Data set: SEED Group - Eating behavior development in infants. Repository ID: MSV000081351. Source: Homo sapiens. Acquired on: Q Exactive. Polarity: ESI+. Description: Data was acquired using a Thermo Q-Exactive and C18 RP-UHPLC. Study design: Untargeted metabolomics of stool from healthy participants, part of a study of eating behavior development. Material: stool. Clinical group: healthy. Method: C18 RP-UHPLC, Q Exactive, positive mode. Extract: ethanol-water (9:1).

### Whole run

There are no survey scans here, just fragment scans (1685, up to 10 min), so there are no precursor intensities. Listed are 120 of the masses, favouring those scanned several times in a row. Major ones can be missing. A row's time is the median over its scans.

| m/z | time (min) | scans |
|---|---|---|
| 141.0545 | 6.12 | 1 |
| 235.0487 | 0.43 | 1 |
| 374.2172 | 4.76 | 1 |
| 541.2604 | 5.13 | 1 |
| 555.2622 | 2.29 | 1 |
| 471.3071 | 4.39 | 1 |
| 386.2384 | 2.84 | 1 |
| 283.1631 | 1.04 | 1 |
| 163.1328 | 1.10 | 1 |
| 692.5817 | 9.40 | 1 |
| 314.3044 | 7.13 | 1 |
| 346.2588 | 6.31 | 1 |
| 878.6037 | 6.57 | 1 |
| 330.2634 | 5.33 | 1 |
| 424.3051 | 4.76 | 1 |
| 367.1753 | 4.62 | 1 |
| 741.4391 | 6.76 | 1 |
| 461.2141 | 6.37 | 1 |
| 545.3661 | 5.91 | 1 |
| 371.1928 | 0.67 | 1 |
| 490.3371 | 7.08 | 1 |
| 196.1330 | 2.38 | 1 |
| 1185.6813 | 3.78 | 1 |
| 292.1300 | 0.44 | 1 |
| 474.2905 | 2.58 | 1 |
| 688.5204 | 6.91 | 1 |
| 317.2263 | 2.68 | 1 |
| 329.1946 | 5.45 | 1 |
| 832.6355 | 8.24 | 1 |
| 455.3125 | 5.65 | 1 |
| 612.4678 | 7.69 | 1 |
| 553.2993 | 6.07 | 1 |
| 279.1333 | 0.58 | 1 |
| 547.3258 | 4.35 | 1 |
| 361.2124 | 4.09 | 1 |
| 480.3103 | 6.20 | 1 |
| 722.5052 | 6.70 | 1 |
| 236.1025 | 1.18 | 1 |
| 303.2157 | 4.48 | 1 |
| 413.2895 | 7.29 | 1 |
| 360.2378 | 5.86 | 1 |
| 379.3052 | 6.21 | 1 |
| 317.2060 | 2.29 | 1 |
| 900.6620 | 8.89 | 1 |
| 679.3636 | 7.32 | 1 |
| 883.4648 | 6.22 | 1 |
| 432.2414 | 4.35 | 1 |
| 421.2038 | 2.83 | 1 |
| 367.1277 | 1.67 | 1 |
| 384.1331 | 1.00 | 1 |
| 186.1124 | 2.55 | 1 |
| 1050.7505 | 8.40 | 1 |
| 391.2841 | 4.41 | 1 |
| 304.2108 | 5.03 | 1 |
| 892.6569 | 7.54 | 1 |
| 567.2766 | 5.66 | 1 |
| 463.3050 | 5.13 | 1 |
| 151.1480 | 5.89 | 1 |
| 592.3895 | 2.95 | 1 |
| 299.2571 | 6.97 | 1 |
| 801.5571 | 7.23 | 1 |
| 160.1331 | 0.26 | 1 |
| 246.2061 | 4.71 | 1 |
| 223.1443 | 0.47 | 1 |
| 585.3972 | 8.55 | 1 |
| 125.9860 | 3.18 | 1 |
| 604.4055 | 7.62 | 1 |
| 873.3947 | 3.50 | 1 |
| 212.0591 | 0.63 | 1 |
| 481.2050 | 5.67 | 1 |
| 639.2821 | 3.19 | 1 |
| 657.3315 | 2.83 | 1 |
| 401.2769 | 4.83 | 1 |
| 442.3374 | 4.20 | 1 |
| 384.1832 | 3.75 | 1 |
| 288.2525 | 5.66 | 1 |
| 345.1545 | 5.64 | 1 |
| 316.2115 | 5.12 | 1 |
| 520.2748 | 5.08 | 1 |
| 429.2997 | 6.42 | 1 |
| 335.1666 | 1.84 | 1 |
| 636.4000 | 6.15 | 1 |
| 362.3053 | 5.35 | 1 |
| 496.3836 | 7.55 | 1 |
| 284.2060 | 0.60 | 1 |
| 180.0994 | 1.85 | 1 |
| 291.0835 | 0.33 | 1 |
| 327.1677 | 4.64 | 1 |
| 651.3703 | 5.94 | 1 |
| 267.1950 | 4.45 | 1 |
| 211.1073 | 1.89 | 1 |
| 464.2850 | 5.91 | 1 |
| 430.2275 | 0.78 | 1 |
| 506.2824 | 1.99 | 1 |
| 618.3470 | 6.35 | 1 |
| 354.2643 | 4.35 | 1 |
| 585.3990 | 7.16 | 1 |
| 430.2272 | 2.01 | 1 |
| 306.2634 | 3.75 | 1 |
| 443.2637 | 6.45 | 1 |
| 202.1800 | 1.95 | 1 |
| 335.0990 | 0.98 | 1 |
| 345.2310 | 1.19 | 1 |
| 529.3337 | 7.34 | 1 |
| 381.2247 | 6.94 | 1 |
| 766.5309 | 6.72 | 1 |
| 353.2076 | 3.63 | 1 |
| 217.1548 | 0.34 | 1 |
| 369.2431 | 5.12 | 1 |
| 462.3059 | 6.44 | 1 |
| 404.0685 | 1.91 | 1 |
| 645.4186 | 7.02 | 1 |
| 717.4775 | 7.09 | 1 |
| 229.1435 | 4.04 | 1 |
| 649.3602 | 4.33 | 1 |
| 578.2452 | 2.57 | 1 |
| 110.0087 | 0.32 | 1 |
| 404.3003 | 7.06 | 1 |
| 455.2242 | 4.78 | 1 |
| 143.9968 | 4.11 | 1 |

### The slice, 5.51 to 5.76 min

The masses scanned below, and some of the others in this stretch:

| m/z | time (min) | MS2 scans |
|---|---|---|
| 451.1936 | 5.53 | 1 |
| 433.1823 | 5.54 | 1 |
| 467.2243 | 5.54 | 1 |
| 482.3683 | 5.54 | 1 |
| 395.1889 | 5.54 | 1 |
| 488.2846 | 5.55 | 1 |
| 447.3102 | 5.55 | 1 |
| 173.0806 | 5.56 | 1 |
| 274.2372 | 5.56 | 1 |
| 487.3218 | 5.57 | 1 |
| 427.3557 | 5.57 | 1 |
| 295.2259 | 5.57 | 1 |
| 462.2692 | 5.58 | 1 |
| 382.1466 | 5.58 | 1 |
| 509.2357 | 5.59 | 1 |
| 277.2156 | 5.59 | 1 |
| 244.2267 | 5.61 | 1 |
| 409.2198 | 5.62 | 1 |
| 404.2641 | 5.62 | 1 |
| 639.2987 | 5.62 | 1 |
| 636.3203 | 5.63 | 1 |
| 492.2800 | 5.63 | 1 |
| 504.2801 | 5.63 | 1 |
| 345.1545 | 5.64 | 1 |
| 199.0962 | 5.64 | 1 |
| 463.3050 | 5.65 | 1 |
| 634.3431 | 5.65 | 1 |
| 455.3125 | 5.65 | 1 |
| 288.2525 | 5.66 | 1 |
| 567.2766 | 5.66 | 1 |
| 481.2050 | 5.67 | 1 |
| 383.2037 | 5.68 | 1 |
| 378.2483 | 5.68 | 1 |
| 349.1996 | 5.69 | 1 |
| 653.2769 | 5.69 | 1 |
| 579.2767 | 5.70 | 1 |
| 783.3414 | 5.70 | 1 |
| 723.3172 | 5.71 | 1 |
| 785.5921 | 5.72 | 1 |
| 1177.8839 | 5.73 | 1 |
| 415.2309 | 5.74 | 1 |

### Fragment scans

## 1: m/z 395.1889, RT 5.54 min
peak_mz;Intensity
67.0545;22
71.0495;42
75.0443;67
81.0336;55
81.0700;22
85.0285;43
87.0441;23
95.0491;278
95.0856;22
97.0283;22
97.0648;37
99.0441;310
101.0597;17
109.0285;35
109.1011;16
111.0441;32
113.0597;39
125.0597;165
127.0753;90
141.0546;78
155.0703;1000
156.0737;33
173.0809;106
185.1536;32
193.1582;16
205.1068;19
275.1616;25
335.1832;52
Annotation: C17H31O10+; most likely C17H30O10 as [M+H]+. No structure assigned. Confidence 0.79.
Peak assignments:
m/z 173.0809 C8H13O4+
m/z 155.0703 C8H11O3+
m/z 141.0546 C7H9O3+
m/z 127.0753 C7H11O2+
m/z 125.0597 C7H9O2+
m/z 99.0441 C5H7O2+
m/z 95.0491 C6H7O+
m/z 85.0285 C4H5O2+
m/z 81.0336 C5H5O+
m/z 75.0443 C3H7O2+
m/z 71.0495 C4H7O+
Candidates for C17H30O10 [M+H]+, with the chance of each:
COCC1OC(OC2C3COC(O3)C(OC)C2OC)C(OC)C(OC)C1O (in silico), p=0.10
COCC1OC(OC2C3COC(O3)C(O)C2OC)C(OC)C(OC)C1OC (in silico), p=0.03
COCC1OC(OC2C=C(OC)C(O)OC2CO)C(OC)C(OC)C1OC, p=0.03
COCC1OC(OC2C3COC(O3)C(OC)C2OC)C(O)C(OC)C1OC (in silico), p=0.03
not listed, p=0.81

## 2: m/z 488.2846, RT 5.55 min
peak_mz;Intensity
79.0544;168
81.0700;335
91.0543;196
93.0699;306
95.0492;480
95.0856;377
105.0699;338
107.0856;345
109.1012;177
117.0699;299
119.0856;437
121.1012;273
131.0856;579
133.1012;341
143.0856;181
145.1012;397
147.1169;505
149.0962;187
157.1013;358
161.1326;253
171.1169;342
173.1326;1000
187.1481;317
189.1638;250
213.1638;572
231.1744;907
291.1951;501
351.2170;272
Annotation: C24H42NO9+; most likely C24H38O9 as [M+NH4]+. No structure assigned. Confidence 0.97.
Peak assignments:
m/z 351.2170 C20H31O5+
m/z 291.1951 C18H27O3+
m/z 231.1744 C16H23O+
m/z 213.1638 C16H21+
m/z 189.1638 C14H21+
m/z 187.1481 C14H19+
m/z 173.1326 C13H17+
m/z 171.1169 C13H15+
m/z 161.1326 C12H17+
m/z 157.1013 C12H13+
m/z 149.0962 C10H13O+
m/z 147.1169 C11H15+
m/z 145.1012 C11H13+
m/z 143.0856 C11H11+
m/z 133.1012 C10H13+
m/z 131.0856 C10H11+
m/z 121.1012 C9H13+
m/z 119.0856 C9H11+
m/z 117.0699 C9H9+
m/z 109.1012 C8H13+
m/z 107.0856 C8H11+
m/z 105.0699 C8H9+
m/z 95.0856 C7H11+
m/z 95.0492 C6H7O+
m/z 93.0699 C7H9+
m/z 91.0543 C7H7+
m/z 81.0700 C6H9+
m/z 79.0544 C6H7+

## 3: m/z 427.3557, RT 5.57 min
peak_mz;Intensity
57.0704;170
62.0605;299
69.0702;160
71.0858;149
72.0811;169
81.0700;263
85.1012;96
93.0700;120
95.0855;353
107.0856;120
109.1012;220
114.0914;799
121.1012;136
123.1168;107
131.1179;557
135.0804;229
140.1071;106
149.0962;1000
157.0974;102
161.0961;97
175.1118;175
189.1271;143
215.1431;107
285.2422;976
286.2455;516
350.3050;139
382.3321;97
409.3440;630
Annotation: Ion formula probably C29H47O2+.

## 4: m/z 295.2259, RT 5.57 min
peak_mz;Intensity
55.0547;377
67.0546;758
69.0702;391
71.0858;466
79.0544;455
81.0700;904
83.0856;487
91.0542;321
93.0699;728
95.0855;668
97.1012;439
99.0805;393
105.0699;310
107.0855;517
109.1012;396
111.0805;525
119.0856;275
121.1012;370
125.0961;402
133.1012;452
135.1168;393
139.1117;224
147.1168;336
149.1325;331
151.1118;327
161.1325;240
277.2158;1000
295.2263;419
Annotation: Ion formula C18H31O3+; adduct and structure open. Confidence 1.00.
Peak assignments:
m/z 295.2263 precursor
m/z 277.2158 C18H29O2+ (loss of H2O)
m/z 161.1325 C12H17+
m/z 151.1118 C10H15O+
m/z 149.1325 C11H17+
m/z 147.1168 C11H15+
m/z 139.1117 C9H15O+
m/z 135.1168 C10H15+
m/z 133.1012 C10H13+
m/z 125.0961 C8H13O+
m/z 121.1012 C9H13+
m/z 119.0856 C9H11+
m/z 111.0805 C7H11O+
m/z 109.1012 C8H13+
m/z 107.0855 C8H11+
m/z 105.0699 C8H9+
m/z 99.0805 C6H11O+
m/z 97.1012 C7H13+
m/z 95.0855 C7H11+
m/z 93.0699 C7H9+
m/z 91.0542 C7H7+
m/z 83.0856 C6H11+
m/z 81.0700 C6H9+
m/z 79.0544 C6H7+
m/z 71.0858 C5H11+
m/z 69.0702 C5H9+
m/z 67.0546 C5H7+
m/z 55.0547 C4H7+

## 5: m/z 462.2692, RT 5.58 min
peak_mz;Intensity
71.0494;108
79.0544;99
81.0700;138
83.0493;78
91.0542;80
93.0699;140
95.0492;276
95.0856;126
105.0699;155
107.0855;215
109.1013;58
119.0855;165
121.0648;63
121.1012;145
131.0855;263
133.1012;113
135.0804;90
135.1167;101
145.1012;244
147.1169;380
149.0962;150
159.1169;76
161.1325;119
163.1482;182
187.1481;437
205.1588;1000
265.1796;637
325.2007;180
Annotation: C22H40NO9+; most likely C22H36O9 as [M+NH4]+. No structure assigned. Confidence 0.96. Class: Carboxylic acids and derivatives.
Peak assignments:
m/z 325.2007 C18H29O5+
m/z 265.1796 C16H25O3+
m/z 205.1588 C14H21O+
m/z 187.1481 C14H19+
m/z 163.1482 C12H19+
m/z 161.1325 C12H17+
m/z 159.1169 C12H15+
m/z 149.0962 C10H13O+
m/z 147.1169 C11H15+
m/z 145.1012 C11H13+
m/z 135.1167 C10H15+
m/z 135.0804 C9H11O+
m/z 133.1012 C10H13+
m/z 131.0855 C10H11+
m/z 121.1012 C9H13+
m/z 121.0648 C8H9O+
m/z 119.0855 C9H11+
m/z 109.1013 C8H13+
m/z 107.0855 C8H11+
m/z 105.0699 C8H9+
m/z 95.0856 C7H11+
m/z 95.0492 C6H7O+
m/z 93.0699 C7H9+
m/z 91.0542 C7H7+
m/z 83.0493 C5H7O+
m/z 81.0700 C6H9+
m/z 79.0544 C6H7+
m/z 71.0494 C4H7O+

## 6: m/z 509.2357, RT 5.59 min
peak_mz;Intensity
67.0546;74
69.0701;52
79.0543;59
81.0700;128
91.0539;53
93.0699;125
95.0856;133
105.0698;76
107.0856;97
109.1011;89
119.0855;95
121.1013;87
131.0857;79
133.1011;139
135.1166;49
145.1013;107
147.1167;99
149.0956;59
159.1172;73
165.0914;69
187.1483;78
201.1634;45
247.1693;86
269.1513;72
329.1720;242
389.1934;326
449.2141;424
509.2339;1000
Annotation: C24H38NaO10+; most likely C24H38O10 as [M+Na]+. No structure assigned. Confidence 0.91.
Peak assignments:
m/z 509.2339 precursor
m/z 449.2141 C22H34NaO8+ (loss of C2H4O2)
m/z 389.1934 C20H30NaO6+
m/z 329.1720 C18H26NaO4+
m/z 269.1513 C16H22NaO2+
m/z 247.1693 C16H23O2+
m/z 201.1634 C15H21+
m/z 187.1483 C14H19+
m/z 165.0914 C10H13O2+
m/z 159.1172 C12H15+
m/z 149.0956 C10H13O+
m/z 147.1167 C11H15+
m/z 145.1013 C11H13+
m/z 135.1166 C10H15+
m/z 133.1011 C10H13+
m/z 131.0857 C10H11+
m/z 121.1013 C9H13+
m/z 119.0855 C9H11+
m/z 109.1011 C8H13+
m/z 107.0856 C8H11+
m/z 105.0698 C8H9+
m/z 95.0856 C7H11+
m/z 93.0699 C7H9+
m/z 91.0539 C7H7+
m/z 81.0700 C6H9+
m/z 79.0543 C6H7+
m/z 69.0701 C5H9+
m/z 67.0546 C5H7+

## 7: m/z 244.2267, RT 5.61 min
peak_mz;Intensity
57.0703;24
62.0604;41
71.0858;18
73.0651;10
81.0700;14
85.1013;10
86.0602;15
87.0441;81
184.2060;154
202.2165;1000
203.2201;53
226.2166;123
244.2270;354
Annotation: C14H30NO2+; most likely C14H29NO2 as [M+H]+. No structure assigned. Confidence 0.99. Class: Carboxylic acids and derivatives.
Peak assignments:
m/z 244.2270 precursor
m/z 226.2166 C14H28NO+ (loss of H2O)
m/z 202.2165 C12H28NO+ (loss of C2H2O)
m/z 184.2060 C12H26N+ (loss of C2H4O2)
m/z 87.0441 C4H7O2+
m/z 62.0604 C2H8NO+
Candidates for C14H29NO2 [M+H]+, with the chance of each:
CCCCCCCCCCN(CCO)C(C)=O (in silico), p=0.21
not listed, p=0.79

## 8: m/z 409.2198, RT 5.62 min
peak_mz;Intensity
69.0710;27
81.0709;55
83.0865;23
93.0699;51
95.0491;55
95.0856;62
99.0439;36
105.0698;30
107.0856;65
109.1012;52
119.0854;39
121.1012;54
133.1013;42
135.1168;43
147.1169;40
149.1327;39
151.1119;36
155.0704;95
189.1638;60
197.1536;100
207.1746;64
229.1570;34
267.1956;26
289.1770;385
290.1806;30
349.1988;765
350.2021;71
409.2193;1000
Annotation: C20H34NaO7+; most likely C20H34O7 as [M+Na]+. No structure assigned. Confidence 0.97.
Peak assignments:
m/z 409.2193 precursor
m/z 349.1988 C18H30NaO5+ (loss of C2H4O2)
m/z 289.1770 C16H26NaO3+
m/z 229.1570 C14H22NaO+
m/z 207.1746 C14H23O+
m/z 197.1536 C12H21O2+
m/z 189.1638 C14H21+
m/z 155.0704 C8H11O3+
m/z 151.1119 C10H15O+
m/z 149.1327 C11H17+
m/z 147.1169 C11H15+
m/z 135.1168 C10H15+
m/z 133.1013 C10H13+
m/z 121.1012 C9H13+
m/z 119.0854 C9H11+
m/z 109.1012 C8H13+
m/z 107.0856 C8H11+
m/z 99.0439 C5H7O2+
m/z 95.0856 C7H11+
m/z 95.0491 C6H7O+
m/z 93.0699 C7H9+

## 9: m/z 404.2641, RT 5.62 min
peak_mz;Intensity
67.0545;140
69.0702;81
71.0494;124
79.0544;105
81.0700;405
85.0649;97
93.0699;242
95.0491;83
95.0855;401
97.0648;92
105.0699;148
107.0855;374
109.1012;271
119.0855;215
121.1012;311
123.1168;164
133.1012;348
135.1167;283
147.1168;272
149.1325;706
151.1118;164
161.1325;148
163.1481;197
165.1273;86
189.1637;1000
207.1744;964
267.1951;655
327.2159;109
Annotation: Comes out with scan 8, and the two masses fit one molecule, C20H34O7, as [M+Na]+ there and [M+NH4]+ here. That would make the ion C20H38NO7+.
Peak assignments:
m/z 327.2159 C18H31O5+ (loss of C2H7NO2)
m/z 267.1951 C16H27O3+
m/z 207.1744 C14H23O+
m/z 189.1637 C14H21+
m/z 165.1273 C11H17O+
m/z 163.1481 C12H19+
m/z 161.1325 C12H17+
m/z 151.1118 C10H15O+
m/z 149.1325 C11H17+
m/z 147.1168 C11H15+
m/z 135.1167 C10H15+
m/z 133.1012 C10H13+
m/z 123.1168 C9H15+
m/z 121.1012 C9H13+
m/z 119.0855 C9H11+
m/z 109.1012 C8H13+
m/z 107.0855 C8H11+
m/z 105.0699 C8H9+
m/z 97.0648 C6H9O+
m/z 95.0855 C7H11+
m/z 95.0491 C6H7O+
m/z 93.0699 C7H9+
m/z 85.0649 C5H9O+
m/z 81.0700 C6H9+
m/z 79.0544 C6H7+
m/z 71.0494 C4H7O+
m/z 69.0702 C5H9+
m/z 67.0545 C5H7+

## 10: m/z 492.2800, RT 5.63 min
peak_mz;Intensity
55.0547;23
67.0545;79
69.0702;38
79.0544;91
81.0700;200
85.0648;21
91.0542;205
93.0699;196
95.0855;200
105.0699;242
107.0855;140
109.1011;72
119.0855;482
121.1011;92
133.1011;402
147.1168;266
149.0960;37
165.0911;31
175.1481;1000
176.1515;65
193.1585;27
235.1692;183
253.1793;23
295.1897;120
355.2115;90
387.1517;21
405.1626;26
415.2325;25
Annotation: C23H42NO10+; most likely C23H38O10 as [M+NH4]+. No structure assigned. Confidence 0.97. Class: Carboxylic acids and derivatives.
Peak assignments:
m/z 355.2115 C19H31O6+
m/z 295.1897 C17H27O4+
m/z 235.1692 C15H23O2+
m/z 175.1481 C13H19+
m/z 147.1168 C11H15+
m/z 133.1011 C10H13+
m/z 121.1011 C9H13+
m/z 119.0855 C9H11+
m/z 109.1011 C8H13+
m/z 107.0855 C8H11+
m/z 105.0699 C8H9+
m/z 95.0855 C7H11+
m/z 93.0699 C7H9+
m/z 91.0542 C7H7+
m/z 81.0700 C6H9+
m/z 79.0544 C6H7+
m/z 67.0545 C5H7+

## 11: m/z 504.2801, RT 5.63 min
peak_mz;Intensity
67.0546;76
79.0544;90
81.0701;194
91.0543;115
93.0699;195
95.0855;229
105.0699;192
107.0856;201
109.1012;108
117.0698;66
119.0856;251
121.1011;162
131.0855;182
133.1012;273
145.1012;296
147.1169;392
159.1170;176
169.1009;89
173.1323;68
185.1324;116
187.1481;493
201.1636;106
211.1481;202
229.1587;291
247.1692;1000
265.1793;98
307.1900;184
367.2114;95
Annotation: Appears at about the same time as scan 6, and together they fit one molecule, C24H38O10, as [M+Na]+ there and [M+NH4]+ here. The ion is then C24H42NO10+.
Peak assignments:
m/z 367.2114 C20H31O6+
m/z 307.1900 C18H27O4+
m/z 265.1793 C16H25O3+
m/z 247.1692 C16H23O2+
m/z 229.1587 C16H21O+
m/z 211.1481 C16H19+
m/z 201.1636 C15H21+
m/z 187.1481 C14H19+
m/z 185.1324 C14H17+
m/z 173.1323 C13H17+
m/z 169.1009 C13H13+
m/z 159.1170 C12H15+
m/z 147.1169 C11H15+
m/z 145.1012 C11H13+
m/z 133.1012 C10H13+
m/z 131.0855 C10H11+
m/z 121.1011 C9H13+
m/z 119.0856 C9H11+
m/z 117.0698 C9H9+
m/z 109.1012 C8H13+
m/z 107.0856 C8H11+
m/z 105.0699 C8H9+
m/z 95.0855 C7H11+
m/z 93.0699 C7H9+
m/z 91.0543 C7H7+
m/z 81.0701 C6H9+
m/z 79.0544 C6H7+
m/z 67.0546 C5H7+

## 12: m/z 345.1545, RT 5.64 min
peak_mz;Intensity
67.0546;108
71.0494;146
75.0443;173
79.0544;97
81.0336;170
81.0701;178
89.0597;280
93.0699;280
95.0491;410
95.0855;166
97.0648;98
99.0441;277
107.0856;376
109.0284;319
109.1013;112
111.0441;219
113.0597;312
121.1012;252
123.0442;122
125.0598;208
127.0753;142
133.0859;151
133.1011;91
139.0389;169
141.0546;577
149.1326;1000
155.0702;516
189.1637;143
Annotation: Ranked ion formulas (unconfirmed): C16H25O8+, score 0.83. Top candidate: [M+H]+ of C16H24O8. Under C16H25O8+: fragment formulas: 189.1637 C14H21+, 155.0702 C8H11O3+, 149.1326 C11H17+, 141.0546 C7H9O3+, 139.0389 C7H7O3+, 133.1011 C10H13+, 133.0859 C6H13O3+, 127.0753 C7H11O2+, 125.0598 C7H9O2+, 123.0442 C7H7O2+, 121.1012 C9H13+, 113.0597 C6H9O2+, 111.0441 C6H7O2+, 109.1013 C8H13+, 109.0284 C6H5O2+, 107.0856 C8H11+, 99.0441 C5H7O2+, 97.0648 C6H9O+, 95.0855 C7H11+, 95.0491 C6H7O+, 93.0699 C7H9+, 89.0597 C4H9O2+, 81.0701 C6H9+, 81.0336 C5H5O+, 79.0544 C6H7+, 75.0443 C3H7O2+, 71.0494 C4H7O+, 67.0546 C5H7+. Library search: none.

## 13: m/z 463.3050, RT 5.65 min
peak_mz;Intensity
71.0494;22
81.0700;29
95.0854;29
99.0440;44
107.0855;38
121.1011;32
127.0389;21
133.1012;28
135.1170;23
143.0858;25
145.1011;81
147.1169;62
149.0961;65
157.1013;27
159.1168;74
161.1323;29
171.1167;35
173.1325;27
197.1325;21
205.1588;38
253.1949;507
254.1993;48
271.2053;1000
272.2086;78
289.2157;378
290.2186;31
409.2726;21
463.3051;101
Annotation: C27H43O6+; most likely C27H42O6 as [M+H]+. No structure assigned. Confidence 0.92.
Peak assignments:
m/z 463.3051 precursor
m/z 289.2157 C19H29O2+
m/z 271.2053 C19H27O+
m/z 253.1949 C19H25+
m/z 159.1168 C12H15+
m/z 149.0961 C10H13O+
m/z 147.1169 C11H15+
m/z 145.1011 C11H13+
m/z 99.0440 C5H7O2+

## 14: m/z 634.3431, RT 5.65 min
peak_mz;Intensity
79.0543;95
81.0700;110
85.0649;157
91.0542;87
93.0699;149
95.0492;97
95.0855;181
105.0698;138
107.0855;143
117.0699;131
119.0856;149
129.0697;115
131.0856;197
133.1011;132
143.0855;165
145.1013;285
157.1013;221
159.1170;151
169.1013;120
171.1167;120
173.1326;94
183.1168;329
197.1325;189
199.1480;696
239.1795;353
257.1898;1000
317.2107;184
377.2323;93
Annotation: C30H52NO13+; most likely C30H48O13 as [M+NH4]+. No structure assigned. Confidence 0.98.
Peak assignments:
m/z 377.2323 C22H33O5+
m/z 317.2107 C20H29O3+
m/z 257.1898 C18H25O+
m/z 239.1795 C18H23+
m/z 199.1480 C15H19+
m/z 197.1325 C15H17+
m/z 183.1168 C14H15+
m/z 173.1326 C13H17+
m/z 171.1167 C13H15+
m/z 169.1013 C13H13+
m/z 159.1170 C12H15+
m/z 157.1013 C12H13+
m/z 145.1013 C11H13+
m/z 143.0855 C11H11+
m/z 133.1011 C10H13+
m/z 131.0856 C10H11+
m/z 129.0697 C10H9+
m/z 119.0856 C9H11+
m/z 117.0699 C9H9+
m/z 107.0855 C8H11+
m/z 105.0698 C8H9+
m/z 95.0855 C7H11+
m/z 95.0492 C6H7O+
m/z 93.0699 C7H9+
m/z 91.0542 C7H7+
m/z 85.0649 C5H9O+
m/z 81.0700 C6H9+
m/z 79.0543 C6H7+

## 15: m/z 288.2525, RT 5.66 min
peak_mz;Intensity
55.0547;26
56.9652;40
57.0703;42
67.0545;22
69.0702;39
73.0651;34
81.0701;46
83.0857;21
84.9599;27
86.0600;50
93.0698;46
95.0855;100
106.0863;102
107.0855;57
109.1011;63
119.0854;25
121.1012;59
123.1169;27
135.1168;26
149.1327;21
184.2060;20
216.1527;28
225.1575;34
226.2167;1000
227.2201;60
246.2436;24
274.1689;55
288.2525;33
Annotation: C16H34NO3+; most likely C16H33NO3 as [M+H]+. No structure assigned. Confidence 0.90.
Peak assignments:
m/z 288.2525 precursor
m/z 226.2167 C14H28NO+ (loss of C2H6O2)
m/z 121.1012 C9H13+
m/z 109.1011 C8H13+
m/z 107.0855 C8H11+
m/z 106.0863 C4H12NO2+
m/z 95.0855 C7H11+
m/z 93.0698 C7H9+
m/z 86.0600 C4H8NO+
m/z 81.0701 C6H9+
m/z 57.0703 C4H9+
Candidates for C16H33NO3 [M+H]+, with the chance of each:
N-[2-(2-hydroxyethoxy)ethyl]dodecanamide, CCCCCCCCCCCC(=O)NCCOCCO, p=0.53
not listed, p=0.47

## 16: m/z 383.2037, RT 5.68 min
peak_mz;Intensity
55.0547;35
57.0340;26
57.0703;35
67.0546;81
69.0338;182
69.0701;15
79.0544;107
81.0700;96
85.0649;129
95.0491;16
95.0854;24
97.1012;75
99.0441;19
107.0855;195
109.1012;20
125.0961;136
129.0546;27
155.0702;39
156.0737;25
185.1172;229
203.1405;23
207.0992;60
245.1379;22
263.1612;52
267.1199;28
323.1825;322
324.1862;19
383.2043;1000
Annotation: C18H32NaO7+; most likely C18H32O7 as [M+Na]+. No structure assigned. Confidence 0.98.
Peak assignments:
m/z 383.2043 precursor
m/z 323.1825 C16H28NaO5+ (loss of C2H4O2)
m/z 267.1199 C12H20NaO5+
m/z 263.1612 C14H24NaO3+
m/z 245.1379 C12H21O5+
m/z 207.0992 C10H16NaO3+
m/z 203.1405 C12H20NaO+
m/z 185.1172 C10H17O3+
m/z 155.0702 C8H11O3+
m/z 129.0546 C6H9O3+
m/z 125.0961 C8H13O+
m/z 109.1012 C8H13+
m/z 107.0855 C8H11+
m/z 99.0441 C5H7O2+
m/z 97.1012 C7H13+
m/z 95.0854 C7H11+
m/z 95.0491 C6H7O+
m/z 85.0649 C5H9O+
m/z 81.0700 C6H9+
m/z 79.0544 C6H7+
m/z 69.0701 C5H9+
m/z 69.0338 C4H5O+
m/z 67.0546 C5H7+
m/z 57.0703 C4H9+
m/z 57.0340 C3H5O+
m/z 55.0547 C4H7+

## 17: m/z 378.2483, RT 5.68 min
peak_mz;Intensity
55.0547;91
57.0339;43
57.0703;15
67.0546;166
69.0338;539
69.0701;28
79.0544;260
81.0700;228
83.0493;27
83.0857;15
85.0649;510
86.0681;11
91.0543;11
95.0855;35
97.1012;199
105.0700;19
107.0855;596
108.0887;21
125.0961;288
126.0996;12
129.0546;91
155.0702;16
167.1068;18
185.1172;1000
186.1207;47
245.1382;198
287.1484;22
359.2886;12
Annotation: Elutes with scan 16, and the two masses fit one molecule, C18H32O7, as [M+Na]+ there and [M+NH4]+ here. The ion is then C18H36NO7+.
Peak assignments:
m/z 245.1382 C12H21O5+
m/z 185.1172 C10H17O3+
m/z 129.0546 C6H9O3+
m/z 125.0961 C8H13O+
m/z 107.0855 C8H11+
m/z 97.1012 C7H13+
m/z 85.0649 C5H9O+
m/z 81.0700 C6H9+
m/z 79.0544 C6H7+
m/z 69.0338 C4H5O+
m/z 67.0546 C5H7+
m/z 57.0339 C3H5O+
m/z 55.0547 C4H7+

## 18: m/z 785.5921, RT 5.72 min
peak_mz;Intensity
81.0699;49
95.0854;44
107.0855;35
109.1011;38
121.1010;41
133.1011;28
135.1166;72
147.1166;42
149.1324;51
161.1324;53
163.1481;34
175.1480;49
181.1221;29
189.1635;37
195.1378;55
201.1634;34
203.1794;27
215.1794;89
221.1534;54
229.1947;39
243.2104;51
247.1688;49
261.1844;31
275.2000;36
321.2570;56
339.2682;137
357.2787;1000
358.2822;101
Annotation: Ion formula C48H81O8+; adduct and structure open. Confidence 1.00. Class: Steroids and steroid derivatives.
Peak assignments:
m/z 357.2787 C24H37O2+
m/z 339.2682 C24H35O+
m/z 321.2570 C24H33+
m/z 247.1688 C16H23O2+
m/z 243.2104 C18H27+
m/z 221.1534 C14H21O2+
m/z 215.1794 C16H23+
m/z 195.1378 C12H19O2+
m/z 175.1480 C13H19+
m/z 161.1324 C12H17+
m/z 149.1324 C11H17+
m/z 147.1166 C11H15+
m/z 135.1166 C10H15+
m/z 121.1010 C9H13+
m/z 95.0854 C7H11+
m/z 81.0699 C6H9+

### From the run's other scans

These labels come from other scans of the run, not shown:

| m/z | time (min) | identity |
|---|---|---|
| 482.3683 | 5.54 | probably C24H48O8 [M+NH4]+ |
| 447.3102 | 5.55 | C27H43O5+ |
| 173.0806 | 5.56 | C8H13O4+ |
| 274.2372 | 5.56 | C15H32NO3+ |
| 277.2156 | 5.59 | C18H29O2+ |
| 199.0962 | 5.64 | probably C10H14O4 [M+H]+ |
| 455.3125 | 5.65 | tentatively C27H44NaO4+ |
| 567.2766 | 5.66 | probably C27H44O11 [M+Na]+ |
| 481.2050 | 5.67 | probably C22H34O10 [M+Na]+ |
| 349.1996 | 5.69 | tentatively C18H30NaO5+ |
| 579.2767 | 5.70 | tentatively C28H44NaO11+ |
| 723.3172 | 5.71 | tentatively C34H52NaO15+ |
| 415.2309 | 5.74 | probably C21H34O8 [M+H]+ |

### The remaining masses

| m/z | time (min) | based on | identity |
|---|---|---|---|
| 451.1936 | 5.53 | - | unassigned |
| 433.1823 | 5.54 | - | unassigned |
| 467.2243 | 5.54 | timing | probably [M+Na]+ of the molecule that gives 462.2692 (C22H36O9) |
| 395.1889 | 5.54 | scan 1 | probably C17H30O10 [M+H]+ |
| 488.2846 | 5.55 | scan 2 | probably C24H38O9 [M+NH4]+ |
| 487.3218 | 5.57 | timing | probably [M+Na]+ of the molecule that gives 482.3683 (C24H48O8) |
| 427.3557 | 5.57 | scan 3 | tentatively C29H47O2+ |
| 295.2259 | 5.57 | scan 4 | C18H31O3+ |
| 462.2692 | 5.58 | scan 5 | probably C22H36O9 [M+NH4]+ |
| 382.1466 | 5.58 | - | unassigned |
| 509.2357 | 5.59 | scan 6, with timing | probably [M+Na]+ of the molecule that gives 504.2801 (C24H38O10) |
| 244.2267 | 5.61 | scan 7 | probably C14H29NO2 [M+H]+ |
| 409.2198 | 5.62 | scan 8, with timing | probably [M+Na]+ of the molecule that gives 404.2641 (C20H34O7) |
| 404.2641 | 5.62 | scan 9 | probably C20H34O7 [M+NH4]+ |
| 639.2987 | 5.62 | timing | probably [M+Na]+ of the molecule that gives 634.3431 (C30H48O13) |
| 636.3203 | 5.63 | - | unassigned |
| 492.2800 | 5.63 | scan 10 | probably C23H38O10 [M+NH4]+ |
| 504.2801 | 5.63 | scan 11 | probably C24H38O10 [M+NH4]+ |
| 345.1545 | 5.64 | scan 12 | unassigned |
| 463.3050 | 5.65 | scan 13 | probably C27H42O6 [M+H]+ |
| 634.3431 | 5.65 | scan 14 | probably C30H48O13 [M+NH4]+ |
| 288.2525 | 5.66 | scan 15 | probably C16H33NO3 [M+H]+ |
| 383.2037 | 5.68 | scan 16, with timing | probably [M+Na]+ of the molecule that gives 378.2483 (C18H32O7) |
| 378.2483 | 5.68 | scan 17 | probably C18H32O7 [M+NH4]+ |
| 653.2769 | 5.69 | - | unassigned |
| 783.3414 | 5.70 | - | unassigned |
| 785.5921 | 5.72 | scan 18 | C48H81O8+ |
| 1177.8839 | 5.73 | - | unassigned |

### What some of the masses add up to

- At 5.54 min, 2 masses probably come from one molecule, C24H48O8: 482.3683 [M+NH4]+ and 487.3218 [M+Na]+.
- At 5.58 min, 2 masses probably come from one molecule, C22H36O9: 462.2692 [M+NH4]+ and 467.2243 [M+Na]+.
- At 5.62 min, 2 masses probably come from one molecule, C20H34O7: 404.2641 [M+NH4]+ and 409.2198 [M+Na]+.
- At 5.63 min, 2 masses probably come from one molecule, C24H38O10: 504.2801 [M+NH4]+ and 509.2357 [M+Na]+.
- At 5.65 min, 2 masses probably come from one molecule, C30H48O13: 634.3431 [M+NH4]+ and 639.2987 [M+Na]+.
- At 5.68 min, 2 masses probably come from one molecule, C18H32O7: 378.2483 [M+NH4]+ and 383.2037 [M+Na]+.